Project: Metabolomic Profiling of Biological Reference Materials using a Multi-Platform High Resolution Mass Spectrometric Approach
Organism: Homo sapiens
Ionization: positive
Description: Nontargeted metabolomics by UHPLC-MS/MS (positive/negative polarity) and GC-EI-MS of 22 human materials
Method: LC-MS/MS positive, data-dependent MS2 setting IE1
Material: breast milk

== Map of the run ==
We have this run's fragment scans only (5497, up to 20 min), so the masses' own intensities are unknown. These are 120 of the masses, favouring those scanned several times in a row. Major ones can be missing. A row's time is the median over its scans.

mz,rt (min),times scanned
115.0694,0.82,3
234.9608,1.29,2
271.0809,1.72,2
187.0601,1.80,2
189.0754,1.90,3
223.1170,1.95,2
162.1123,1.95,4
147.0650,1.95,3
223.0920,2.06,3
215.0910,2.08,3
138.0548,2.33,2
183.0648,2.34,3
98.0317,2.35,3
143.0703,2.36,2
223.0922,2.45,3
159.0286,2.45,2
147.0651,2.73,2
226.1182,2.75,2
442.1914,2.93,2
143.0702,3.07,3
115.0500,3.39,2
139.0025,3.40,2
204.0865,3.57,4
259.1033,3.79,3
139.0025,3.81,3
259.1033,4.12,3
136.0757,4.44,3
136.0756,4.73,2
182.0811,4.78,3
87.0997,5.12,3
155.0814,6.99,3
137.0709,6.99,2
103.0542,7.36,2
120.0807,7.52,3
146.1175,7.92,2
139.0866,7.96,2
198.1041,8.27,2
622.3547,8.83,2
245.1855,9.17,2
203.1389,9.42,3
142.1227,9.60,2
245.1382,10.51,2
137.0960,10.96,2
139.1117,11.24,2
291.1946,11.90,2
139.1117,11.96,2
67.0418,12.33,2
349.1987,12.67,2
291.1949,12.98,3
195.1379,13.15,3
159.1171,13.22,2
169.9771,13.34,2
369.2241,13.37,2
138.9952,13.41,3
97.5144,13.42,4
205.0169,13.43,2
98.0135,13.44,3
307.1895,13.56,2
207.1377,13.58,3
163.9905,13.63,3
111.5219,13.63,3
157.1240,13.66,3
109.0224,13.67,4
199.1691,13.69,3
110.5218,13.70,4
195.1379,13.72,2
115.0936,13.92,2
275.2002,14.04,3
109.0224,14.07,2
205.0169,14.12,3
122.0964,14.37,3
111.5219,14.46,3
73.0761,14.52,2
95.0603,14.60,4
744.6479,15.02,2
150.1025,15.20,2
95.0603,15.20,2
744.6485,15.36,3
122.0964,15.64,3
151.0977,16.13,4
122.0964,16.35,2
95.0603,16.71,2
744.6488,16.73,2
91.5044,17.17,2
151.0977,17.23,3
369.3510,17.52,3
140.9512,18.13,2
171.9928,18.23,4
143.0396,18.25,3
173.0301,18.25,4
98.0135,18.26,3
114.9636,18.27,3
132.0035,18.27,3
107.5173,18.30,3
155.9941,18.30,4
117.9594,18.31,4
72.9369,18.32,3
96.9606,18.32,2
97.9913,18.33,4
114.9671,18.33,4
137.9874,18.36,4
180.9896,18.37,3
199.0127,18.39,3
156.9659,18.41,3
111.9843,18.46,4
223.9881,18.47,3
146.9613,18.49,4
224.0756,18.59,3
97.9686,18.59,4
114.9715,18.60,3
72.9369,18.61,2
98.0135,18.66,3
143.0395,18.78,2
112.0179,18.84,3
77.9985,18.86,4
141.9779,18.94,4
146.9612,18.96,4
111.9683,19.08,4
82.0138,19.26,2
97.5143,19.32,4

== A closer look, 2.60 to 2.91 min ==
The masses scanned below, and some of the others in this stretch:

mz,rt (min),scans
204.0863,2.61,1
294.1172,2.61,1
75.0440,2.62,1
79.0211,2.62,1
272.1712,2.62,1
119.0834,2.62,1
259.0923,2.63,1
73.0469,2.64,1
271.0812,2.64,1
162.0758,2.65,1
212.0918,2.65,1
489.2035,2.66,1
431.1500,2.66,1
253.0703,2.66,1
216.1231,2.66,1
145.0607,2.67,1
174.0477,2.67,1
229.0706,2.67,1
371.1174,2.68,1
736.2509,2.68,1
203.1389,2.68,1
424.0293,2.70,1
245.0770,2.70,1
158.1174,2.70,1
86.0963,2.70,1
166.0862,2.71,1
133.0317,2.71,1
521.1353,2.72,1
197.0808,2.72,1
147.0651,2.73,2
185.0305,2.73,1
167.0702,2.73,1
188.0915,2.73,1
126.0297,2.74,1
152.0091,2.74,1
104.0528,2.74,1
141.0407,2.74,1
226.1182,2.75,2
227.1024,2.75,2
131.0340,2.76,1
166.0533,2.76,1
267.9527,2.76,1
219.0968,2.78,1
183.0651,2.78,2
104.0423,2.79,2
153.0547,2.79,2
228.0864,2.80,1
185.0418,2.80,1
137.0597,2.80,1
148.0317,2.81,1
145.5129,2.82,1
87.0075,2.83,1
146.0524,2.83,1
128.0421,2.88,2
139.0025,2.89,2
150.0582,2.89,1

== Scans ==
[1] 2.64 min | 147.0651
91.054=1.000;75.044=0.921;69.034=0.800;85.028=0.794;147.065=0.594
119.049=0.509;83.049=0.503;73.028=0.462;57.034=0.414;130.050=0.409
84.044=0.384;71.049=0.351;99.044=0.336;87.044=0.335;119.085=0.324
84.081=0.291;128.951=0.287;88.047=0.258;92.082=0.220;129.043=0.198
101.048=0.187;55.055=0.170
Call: Neutral losses: C2H4O2 to 87.044, CH2O2 + H2O to 83.049. Fragments with one fitting formula: 99.044 C5H7O2+, 87.044 C4H7O2+, 85.028 C4H5O2+, 84.081 C5H10N+, 84.044 C4H6NO+, 83.049 C5H7O+, 75.044 C3H7O2+, 73.028 C3H5O2+, 71.049 C4H7O+, 69.034 C4H5O+, 57.034 C3H5O+, 55.055 C4H7+. Formula: undetermined. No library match.

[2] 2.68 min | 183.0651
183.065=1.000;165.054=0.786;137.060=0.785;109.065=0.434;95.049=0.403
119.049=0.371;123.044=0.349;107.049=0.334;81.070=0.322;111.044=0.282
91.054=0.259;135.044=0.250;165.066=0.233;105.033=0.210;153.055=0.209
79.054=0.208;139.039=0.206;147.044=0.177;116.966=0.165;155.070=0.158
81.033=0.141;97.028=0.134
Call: The ion is C9H11O4+. Confidence 1.00.
Peaks: 183.065 precursor; 165.054 C9H9O3+ (loss of H2O); 155.070 C8H11O3+ (loss of CO); 153.055 C8H9O3+ (loss of CH2O); 147.044 C9H7O2+ (loss of 2 H2O); 139.039 C7H7O3+ (loss of C2H4O); 137.060 C8H9O2+ (loss of CH2O2); 135.044 C8H7O2+ (loss of CH4O2); 123.044 C7H7O2+ (loss of C2H4O2); 119.049 C8H7O+ (loss of CH2O2 + H2O); 111.044 C6H7O2+ (loss of C3H4O2); 109.065 C7H9O+ (loss of C2H2O3); 107.049 C7H7O+ (loss of C2H4O3); 105.033 C7H5O+ (loss of C2H6O3); 97.028 C5H5O2+ (loss of C4H6O2); 95.049 C6H7O+ (loss of C3H4O3); 91.054 C7H7+ (loss of C2H4O4); 81.070 C6H9+; 81.033 C5H5O+; 79.054 C6H7+

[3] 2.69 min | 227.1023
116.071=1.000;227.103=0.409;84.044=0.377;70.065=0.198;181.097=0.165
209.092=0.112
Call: Level 2: PyroGlu-Pro | C10H14N2O4 | [M+H]+ | O=C1CCC(C(=O)N2CCCC2C(=O)O)N1. Class: Organic acids and derivatives > Carboxylic acids and derivatives.
Peaks: 227.103 precursor; 209.092 C10H13N2O3+ (loss of H2O); 181.097 C9H13N2O2+ (loss of CH2O2); 116.071 C5H10NO2+; 84.044 C4H6NO+ (piece *C1CCC(=O)N1); 70.065 C4H8N+ pyrrolinium (proline/pyrrolidine immonium)

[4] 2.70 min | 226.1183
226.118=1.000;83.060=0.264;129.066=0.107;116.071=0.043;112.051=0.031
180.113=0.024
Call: Likely formula C10H15N3O3 ([M+H]+, ion C10H16N3O3+). Confidence 0.99. Likely class: Carboxylic acids and derivatives.
Chance of each structure for C10H15N3O3 [M+H]+: NC1=NC(C(=O)N2CCCC2C(=O)O)CC1 (in silico), p=0.17; something else, p=0.83
Peaks: 226.118 precursor; 180.113 C9H14N3O+ (loss of CH2O2); 129.066 C5H9N2O2+ (loss of C5H7NO); 116.071 C5H10NO2+; 112.051 C4H6N3O+; 83.060 C4H7N2+

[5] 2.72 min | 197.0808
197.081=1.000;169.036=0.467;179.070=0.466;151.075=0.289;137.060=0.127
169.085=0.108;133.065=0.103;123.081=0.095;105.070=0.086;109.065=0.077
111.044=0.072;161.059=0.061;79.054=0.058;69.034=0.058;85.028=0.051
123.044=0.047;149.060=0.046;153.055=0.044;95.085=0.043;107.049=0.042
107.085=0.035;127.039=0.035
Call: Likely formula C10H12O4 ([M+H]+, ion C10H13O4+). Confidence 0.73.
Peaks: 197.081 precursor; 179.070 C10H11O3+ (loss of H2O); 169.085 C9H13O3+ (loss of CO); 161.059 C10H9O2+ (loss of 2 H2O); 153.055 C8H9O3+ (loss of C2H4O); 151.075 C9H11O2+ (loss of CH2O2); 149.060 C9H9O2+ (loss of CH4O2); 137.060 C8H9O2+ (loss of C2H4O2); 133.065 C9H9O+ (loss of CH2O2 + H2O); 127.039 C6H7O3+ (loss of C4H6O); 123.081 C8H11O+ (loss of C2H2O3); 123.044 C7H7O2+ (loss of C3H6O2); 111.044 C6H7O2+ (loss of C4H6O2); 109.065 C7H9O+ (loss of C3H4O3); 107.085 C8H11+ (loss of C2H2O4); 107.049 C7H7O+ (loss of C3H6O3); 105.070 C8H9+ (loss of C2H4O4); 95.085 C7H11+; 85.028 C4H5O2+; 79.054 C6H7+; 69.034 C4H5O+

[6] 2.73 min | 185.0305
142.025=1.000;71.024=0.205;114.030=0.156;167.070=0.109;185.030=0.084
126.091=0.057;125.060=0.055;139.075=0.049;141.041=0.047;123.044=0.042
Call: Likely formula C5H4N4O4 ([M+H]+, ion C5H5N4O4+). Confidence 0.94. Likely class: Imidazopyrimidines.
Chance of each structure for C5H4N4O4 [M+H]+: 5-Hydroxyisourate, O=C1N=C(O)C2(O)NC(O)=NC2=N1, p=0.36; 1,3,6,8-Tetraazaspiro[4.4]nonane-2,4,7,9-tetrone, O=C1NC(=O)C2(N1)NC(=O)NC2=O, p=0.22; 4-hydroxy-3,9-dihydropurine-2,6,8-trione, O=C1N=C2C(=O)NC(=O)NC2(O)N1, p=0.10; O=C1NC(=O)C23NC(=O)NC2(N1)O3, p=0.07; 8,8-dihydroxy-3H-purine-2,6-dione, O=c1[nH]c(=O)c2c([nH]1)=NC(O)(O)N=2, p=0.07; something else, p=0.18
Peaks: 185.030 precursor; 142.025 C4H4N3O3+ (loss of HNCO); 141.041 C4H5N4O2+ (loss of CO2); 114.030 C3H4N3O2+ (loss of C2HNO2); 71.024 C2H3N2O+

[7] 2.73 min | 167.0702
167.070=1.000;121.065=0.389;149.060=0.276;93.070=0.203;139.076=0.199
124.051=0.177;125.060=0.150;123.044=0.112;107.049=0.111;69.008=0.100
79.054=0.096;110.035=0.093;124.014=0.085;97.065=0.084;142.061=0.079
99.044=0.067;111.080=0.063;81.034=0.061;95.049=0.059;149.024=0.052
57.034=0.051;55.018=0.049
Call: The ion is C9H11O3+. Confidence 1.00.
Peaks: 167.070 precursor; 149.060 C9H9O2+ (loss of H2O); 139.076 C8H11O2+ (loss of CO); 125.060 C7H9O2+ (loss of C2H2O); 123.044 C7H7O2+ (loss of C2H4O); 121.065 C8H9O+ (loss of CH2O2); 111.080 C7H11O+ (loss of C2O2); 107.049 C7H7O+ (loss of C2H4O2); 99.044 C5H7O2+ (loss of C4H4O); 97.065 C6H9O+ (loss of C3H2O2); 95.049 C6H7O+ (loss of C3H4O2); 93.070 C7H9+ (loss of C2H2O3); 81.034 C5H5O+ (loss of C4H6O2); 79.054 C6H7+ (loss of C3H4O3); 57.034 C3H5O+; 55.018 C3H3O+

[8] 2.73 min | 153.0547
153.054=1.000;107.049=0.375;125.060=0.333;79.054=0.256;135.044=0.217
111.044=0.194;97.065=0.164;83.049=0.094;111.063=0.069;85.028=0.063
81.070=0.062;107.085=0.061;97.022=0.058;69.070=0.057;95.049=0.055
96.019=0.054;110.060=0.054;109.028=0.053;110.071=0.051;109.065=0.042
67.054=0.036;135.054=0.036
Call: The ion is C8H9O3+. Confidence 1.00.
Peaks: 153.054 precursor; 135.044 C8H7O2+ (loss of H2O); 125.060 C7H9O2+ (loss of CO); 111.044 C6H7O2+ (loss of C2H2O); 109.065 C7H9O+ (loss of CO2); 109.028 C6H5O2+ (loss of C2H4O); 107.049 C7H7O+ (loss of CH2O2); 97.065 C6H9O+ (loss of C2O2); 95.049 C6H7O+ (loss of C2H2O2); 85.028 C4H5O2+ (loss of C4H4O); 83.049 C5H7O+ (loss of C3H2O2); 81.070 C6H9+ (loss of C2O3); 79.054 C6H7+ (loss of C2H2O3); 69.070 C5H9+ (loss of C3O3); 67.054 C5H7+ (loss of C3H2O3)

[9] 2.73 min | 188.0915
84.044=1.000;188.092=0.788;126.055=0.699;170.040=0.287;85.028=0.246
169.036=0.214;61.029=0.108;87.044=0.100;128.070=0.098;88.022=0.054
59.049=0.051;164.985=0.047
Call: The ion is C8H14NO4+. Confidence 1.00.
Chance of each structure for C8H15NO5 [M+H-H2O]+: 2-(Acetylamino)-2,6-Dideoxy-Alpha-Galactopyranose, CC(=O)NC1C(O)OC(C)C(O)C1O, p=0.44; N-(3,4,5-trihydroxy-6-methyloxan-2-yl)acetamide, CC(=O)NC1OC(C)C(O)C(O)C1O, p=0.05; something else, p=0.51
Peaks: 188.092 precursor; 128.070 C6H10NO2+ (loss of C2H4O2); 126.055 C6H8NO2+ (loss of C2H6O2); 87.044 C4H7O2+; 85.028 C4H5O2+; 84.044 C4H6NO+; 61.029 C2H5O2+; 59.049 C3H7O+

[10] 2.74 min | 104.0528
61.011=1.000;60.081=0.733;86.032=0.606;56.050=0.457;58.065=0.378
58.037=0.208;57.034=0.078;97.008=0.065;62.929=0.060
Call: Likely formula C4H9NS ([M+H]+, ion C4H10NS+). Confidence 0.94.
Chance of each structure for C4H9NS [M+H]+: CSCCC=N (in silico), p=0.15; 1-(methylsulfanylmethyl)aziridine, CSCN1CC1, p=0.08; N-(methylsulfanylmethyl)ethenamine, C=CNCSC, p=0.07; something else, p=0.70
Peaks: 61.011 C2H5S+ (loss of C2H5N); 60.081 C3H10N+ (loss of CS); 58.065 C3H8N+ (loss of CH2S); 56.050 C3H6N+ (loss of CH4S)

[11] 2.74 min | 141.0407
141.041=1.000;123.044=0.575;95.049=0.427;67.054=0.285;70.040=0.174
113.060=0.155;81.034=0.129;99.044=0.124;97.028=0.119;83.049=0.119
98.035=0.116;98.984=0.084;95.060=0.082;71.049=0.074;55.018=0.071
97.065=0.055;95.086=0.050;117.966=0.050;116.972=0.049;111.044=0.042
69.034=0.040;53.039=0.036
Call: Neutral losses: HNCO to 98.035. Fragments with one fitting formula: 111.044 C6H7O2+, 99.044 C5H7O2+, 98.035 C3H4N3O+, 97.028 C5H5O2+, 95.049 C6H7O+, 83.049 C5H7O+, 81.034 C5H5O+, 71.049 C4H7O+, 70.040 C2H4N3+, 69.034 C4H5O+, 67.054 C5H7+. Formula: undetermined. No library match.

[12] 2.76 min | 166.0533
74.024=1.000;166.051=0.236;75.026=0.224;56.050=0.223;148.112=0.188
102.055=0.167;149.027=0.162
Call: [M+H]+ of Methionine sulfoxide (C5H11NO3S); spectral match. CS(=O)CCC(N)C(=O)O. Compound class: Organic acids and derivatives / Carboxylic acids and derivatives.
Peaks: 149.027 C5H9O3S+ (loss of NH3); 102.055 C4H8NO2+ (piece *CCC(N)C(=O)O); 74.024 C2H4NO2+ (loss of C3H8OS); 56.050 C3H6N+

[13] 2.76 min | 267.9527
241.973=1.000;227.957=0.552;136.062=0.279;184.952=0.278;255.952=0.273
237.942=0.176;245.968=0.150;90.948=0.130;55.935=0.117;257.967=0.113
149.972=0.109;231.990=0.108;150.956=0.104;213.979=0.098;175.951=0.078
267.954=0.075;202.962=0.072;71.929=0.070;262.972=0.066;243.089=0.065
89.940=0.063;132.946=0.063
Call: Likely inorganic or metal-containing ion. Confidence 0.80.

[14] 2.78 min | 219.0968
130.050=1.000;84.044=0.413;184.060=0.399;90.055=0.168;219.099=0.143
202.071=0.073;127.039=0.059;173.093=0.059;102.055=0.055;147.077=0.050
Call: Likely formula C8H14N2O5 ([M+H]+, ion C8H15N2O5+). Confidence 0.97. Likely class: Carboxylic acids and derivatives.
Chance of each structure for C8H14N2O5 [M+H]+: N-lactoylglutamine, CC(O)C(=O)NC(CCC(N)=O)C(=O)O, p=0.49; something else, p=0.51
Peaks: 219.099 precursor; 202.071 C8H12NO5+ (loss of NH3); 184.060 C8H10NO4+ (loss of H2O + NH3); 173.093 C7H13N2O3+ (loss of CH2O2); 147.077 C5H11N2O3+ (loss of C3H4O2); 130.050 C5H8NO3+ (loss of C3H7NO2); 127.039 C6H7O3+ (loss of C2H8N2O2); 102.055 C4H8NO2+; 90.055 C3H8NO2+; 84.044 C4H6NO+

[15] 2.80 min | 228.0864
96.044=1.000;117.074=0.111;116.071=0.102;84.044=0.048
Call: The ion is C10H14NO5+. Confidence 0.99.
Peaks: 116.071 C5H10NO2+; 96.044 C5H6NO+; 84.044 C4H6NO+

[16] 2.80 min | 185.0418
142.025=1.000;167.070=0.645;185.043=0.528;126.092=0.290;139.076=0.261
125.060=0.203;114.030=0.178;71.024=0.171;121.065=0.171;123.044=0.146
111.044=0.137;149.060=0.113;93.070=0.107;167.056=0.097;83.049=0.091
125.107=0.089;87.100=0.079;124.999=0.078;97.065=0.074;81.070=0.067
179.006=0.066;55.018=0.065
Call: Best ion formula, uncertain: C6H10NaO5+. Another ion of the same compound would help confirm this.

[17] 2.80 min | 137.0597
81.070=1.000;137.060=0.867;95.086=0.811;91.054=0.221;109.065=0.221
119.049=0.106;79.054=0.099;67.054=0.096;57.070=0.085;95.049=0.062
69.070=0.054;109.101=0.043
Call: The ion is C8H9O2+. Confidence 1.00.
Chance of each structure for C8H8O2 [M+H]+: Phenylacetic acid, O=C(O)Cc1ccccc1, p=0.06; 3a,4,6,6a-tetrahydropentalene-1,5-dione, O=C1CC2C=CC(=O)C2C1, p=0.04; 1-methylidene-5,6-dihydro-4H-cyclopenta[c]furan-3-one, C=C1OC(=O)C2=C1CCC2, p=0.04; 4-oxatricyclo[4.2.1.03,7]non-1-en-5-one, O=C1OC2C=C3CC1C2C3, p=0.03; something else, p=0.83
Peaks: 137.060 precursor; 119.049 C8H7O+ (loss of H2O); 109.065 C7H9O+ (loss of CO); 95.049 C6H7O+ (loss of C2H2O); 91.054 C7H7+ (loss of CH2O2); 81.070 C6H9+ (loss of C2O2); 79.054 C6H7+ (loss of C2H2O2); 67.054 C5H7+ (loss of C3H2O2)

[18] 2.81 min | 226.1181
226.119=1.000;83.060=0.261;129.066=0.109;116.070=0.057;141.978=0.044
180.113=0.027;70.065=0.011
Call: Likely formula C10H15N3O3 ([M+H]+, ion C10H16N3O3+). Confidence 0.98. Likely class: Carboxylic acids and derivatives.
Chance of each structure for C10H15N3O3 [M+H]+: NC1=NC(C(=O)N2CCCC2C(=O)O)CC1 (in silico), p=0.17; something else, p=0.83
Peaks: 226.119 precursor; 180.113 C9H14N3O+ (loss of CH2O2); 129.066 C5H9N2O2+ (loss of C5H7NO); 116.070 C5H10NO2+; 83.060 C4H7N2+; 70.065 C4H8N+

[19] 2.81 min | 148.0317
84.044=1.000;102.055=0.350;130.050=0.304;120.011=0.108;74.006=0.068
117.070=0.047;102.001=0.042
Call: Fragments with one fitting formula: 102.055 C4H8NO2+, 84.044 C4H6NO+. Formula: undetermined. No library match.

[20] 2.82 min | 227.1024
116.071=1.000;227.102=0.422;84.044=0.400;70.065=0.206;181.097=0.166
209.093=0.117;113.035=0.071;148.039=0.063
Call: [M+H]+ of PyroGlu-Pro (C10H14N2O4); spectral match. O=C1CCC(C(=O)N2CCCC2C(=O)O)N1. Belongs to Organic acids and derivatives > Carboxylic acids and derivatives.
Peaks: 227.102 precursor; 209.093 C10H13N2O3+ (loss of H2O); 181.097 C9H13N2O2+ (loss of CH2O2); 116.071 C5H10NO2+; 84.044 C4H6NO+ (piece *C1CCC(=O)N1); 70.065 C4H8N+ pyrrolinium (proline/pyrrolidine immonium)

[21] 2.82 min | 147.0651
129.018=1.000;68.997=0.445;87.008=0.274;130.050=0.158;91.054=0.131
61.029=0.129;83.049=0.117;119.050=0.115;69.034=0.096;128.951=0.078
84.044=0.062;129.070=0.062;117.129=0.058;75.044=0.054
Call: Likely formula C6H10O4 ([M+H]+, ion C6H11O4+).

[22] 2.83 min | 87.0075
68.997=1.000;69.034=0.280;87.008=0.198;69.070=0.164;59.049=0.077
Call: The ion is C3H3O3+. Confidence 0.99.
Peaks: 87.008 precursor; 68.997 C3HO2+ (loss of H2O)

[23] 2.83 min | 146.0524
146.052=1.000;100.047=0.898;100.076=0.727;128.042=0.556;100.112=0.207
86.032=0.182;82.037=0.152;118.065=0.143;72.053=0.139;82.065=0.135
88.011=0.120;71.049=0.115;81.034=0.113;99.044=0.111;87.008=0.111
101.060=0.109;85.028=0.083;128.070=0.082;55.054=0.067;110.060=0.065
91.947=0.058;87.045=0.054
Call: Best ion formula, uncertain: C6H9O4+. What was isolated is the M+1 isotope of that ion.

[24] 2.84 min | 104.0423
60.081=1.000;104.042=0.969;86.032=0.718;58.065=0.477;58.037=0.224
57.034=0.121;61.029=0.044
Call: Best ion formula, uncertain: C4H7O3+. What was isolated is the M+1 isotope of that ion.

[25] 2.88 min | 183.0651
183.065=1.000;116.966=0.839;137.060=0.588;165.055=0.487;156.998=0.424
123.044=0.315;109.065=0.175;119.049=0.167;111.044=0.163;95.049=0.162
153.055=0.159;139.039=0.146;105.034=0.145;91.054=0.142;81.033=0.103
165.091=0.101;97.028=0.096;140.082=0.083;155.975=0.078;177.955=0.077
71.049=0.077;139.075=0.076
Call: Likely formula C9H10O4 ([M+H]+, ion C9H11O4+). Confidence 0.80.
Peaks: 183.065 precursor; 165.055 C9H9O3+ (loss of H2O); 153.055 C8H9O3+ (loss of CH2O); 139.075 C8H11O2+ (loss of CO2); 139.039 C7H7O3+ (loss of C2H4O); 137.060 C8H9O2+ (loss of CH2O2); 123.044 C7H7O2+ (loss of C2H4O2); 119.049 C8H7O+ (loss of CH2O2 + H2O); 111.044 C6H7O2+ (loss of C3H4O2); 109.065 C7H9O+ (loss of C2H2O3); 105.034 C7H5O+ (loss of C2H6O3); 97.028 C5H5O2+ (loss of C4H6O2); 95.049 C6H7O+ (loss of C3H4O3); 91.054 C7H7+ (loss of C2H4O4); 81.033 C5H5O+; 71.049 C4H7O+

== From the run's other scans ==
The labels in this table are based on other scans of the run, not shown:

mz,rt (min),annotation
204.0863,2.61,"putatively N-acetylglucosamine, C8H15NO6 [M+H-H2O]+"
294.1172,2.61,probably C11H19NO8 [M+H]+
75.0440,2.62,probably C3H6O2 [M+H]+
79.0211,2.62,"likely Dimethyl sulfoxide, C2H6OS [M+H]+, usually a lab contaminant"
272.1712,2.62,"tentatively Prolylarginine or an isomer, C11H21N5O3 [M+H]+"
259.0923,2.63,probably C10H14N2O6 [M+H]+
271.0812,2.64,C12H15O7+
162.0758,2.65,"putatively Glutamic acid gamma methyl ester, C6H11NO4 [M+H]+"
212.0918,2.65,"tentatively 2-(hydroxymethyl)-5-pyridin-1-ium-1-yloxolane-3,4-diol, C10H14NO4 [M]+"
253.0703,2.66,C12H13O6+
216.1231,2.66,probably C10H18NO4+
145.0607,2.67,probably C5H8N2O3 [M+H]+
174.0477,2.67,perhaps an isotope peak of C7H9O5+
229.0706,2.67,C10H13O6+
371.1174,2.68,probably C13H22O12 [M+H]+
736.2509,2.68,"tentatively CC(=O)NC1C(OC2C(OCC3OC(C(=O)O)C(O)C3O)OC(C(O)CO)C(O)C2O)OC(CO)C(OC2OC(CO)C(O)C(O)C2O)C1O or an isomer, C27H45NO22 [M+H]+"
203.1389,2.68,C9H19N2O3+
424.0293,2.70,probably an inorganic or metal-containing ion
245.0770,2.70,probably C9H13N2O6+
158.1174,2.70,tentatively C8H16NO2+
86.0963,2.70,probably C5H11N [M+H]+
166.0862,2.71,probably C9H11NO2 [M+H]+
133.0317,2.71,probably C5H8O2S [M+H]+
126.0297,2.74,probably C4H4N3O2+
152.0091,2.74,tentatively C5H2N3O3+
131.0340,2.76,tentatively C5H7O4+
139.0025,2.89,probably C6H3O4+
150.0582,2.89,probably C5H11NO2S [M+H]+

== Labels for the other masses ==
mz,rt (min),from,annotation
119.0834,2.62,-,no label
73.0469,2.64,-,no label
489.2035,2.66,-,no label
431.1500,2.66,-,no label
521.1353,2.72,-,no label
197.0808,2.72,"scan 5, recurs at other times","probably C10H12O4 [M+H]+ (perhaps background, or a peak's tail)"
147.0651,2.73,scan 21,probably C6H10O4 [M+H]+
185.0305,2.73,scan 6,probably C5H4N4O4 [M+H]+
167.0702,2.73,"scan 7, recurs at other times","C9H11O3+ (perhaps background, or a peak's tail)"
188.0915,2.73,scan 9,C8H14NO4+
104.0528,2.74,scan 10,probably C4H9NS [M+H]+
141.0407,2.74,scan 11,no label
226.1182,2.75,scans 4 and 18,probably C10H15N3O3 [M+H]+
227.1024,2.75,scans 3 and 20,"putatively PyroGlu-Pro, C10H14N2O4 [M+H]+"
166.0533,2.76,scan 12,"putatively Methionine sulfoxide, C5H11NO3S [M+H]+"
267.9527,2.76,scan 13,probably an inorganic or metal-containing ion
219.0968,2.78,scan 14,probably C8H14N2O5 [M+H]+
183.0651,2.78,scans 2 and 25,probably C9H10O4 [M+H]+
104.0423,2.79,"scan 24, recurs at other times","perhaps an isotope peak of C4H7O3+ (perhaps background, or a peak's tail)"
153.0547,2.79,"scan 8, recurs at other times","C8H9O3+ (perhaps background, or a peak's tail)"
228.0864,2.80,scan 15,C10H14NO5+
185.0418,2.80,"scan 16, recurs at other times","tentatively C6H10NaO5+ (perhaps background, or a peak's tail)"
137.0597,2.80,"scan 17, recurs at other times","C8H9O2+ (perhaps background, or a peak's tail)"
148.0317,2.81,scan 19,no label
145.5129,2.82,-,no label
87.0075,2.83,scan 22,C3H3O3+
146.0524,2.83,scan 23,perhaps an isotope peak of C6H9O4+
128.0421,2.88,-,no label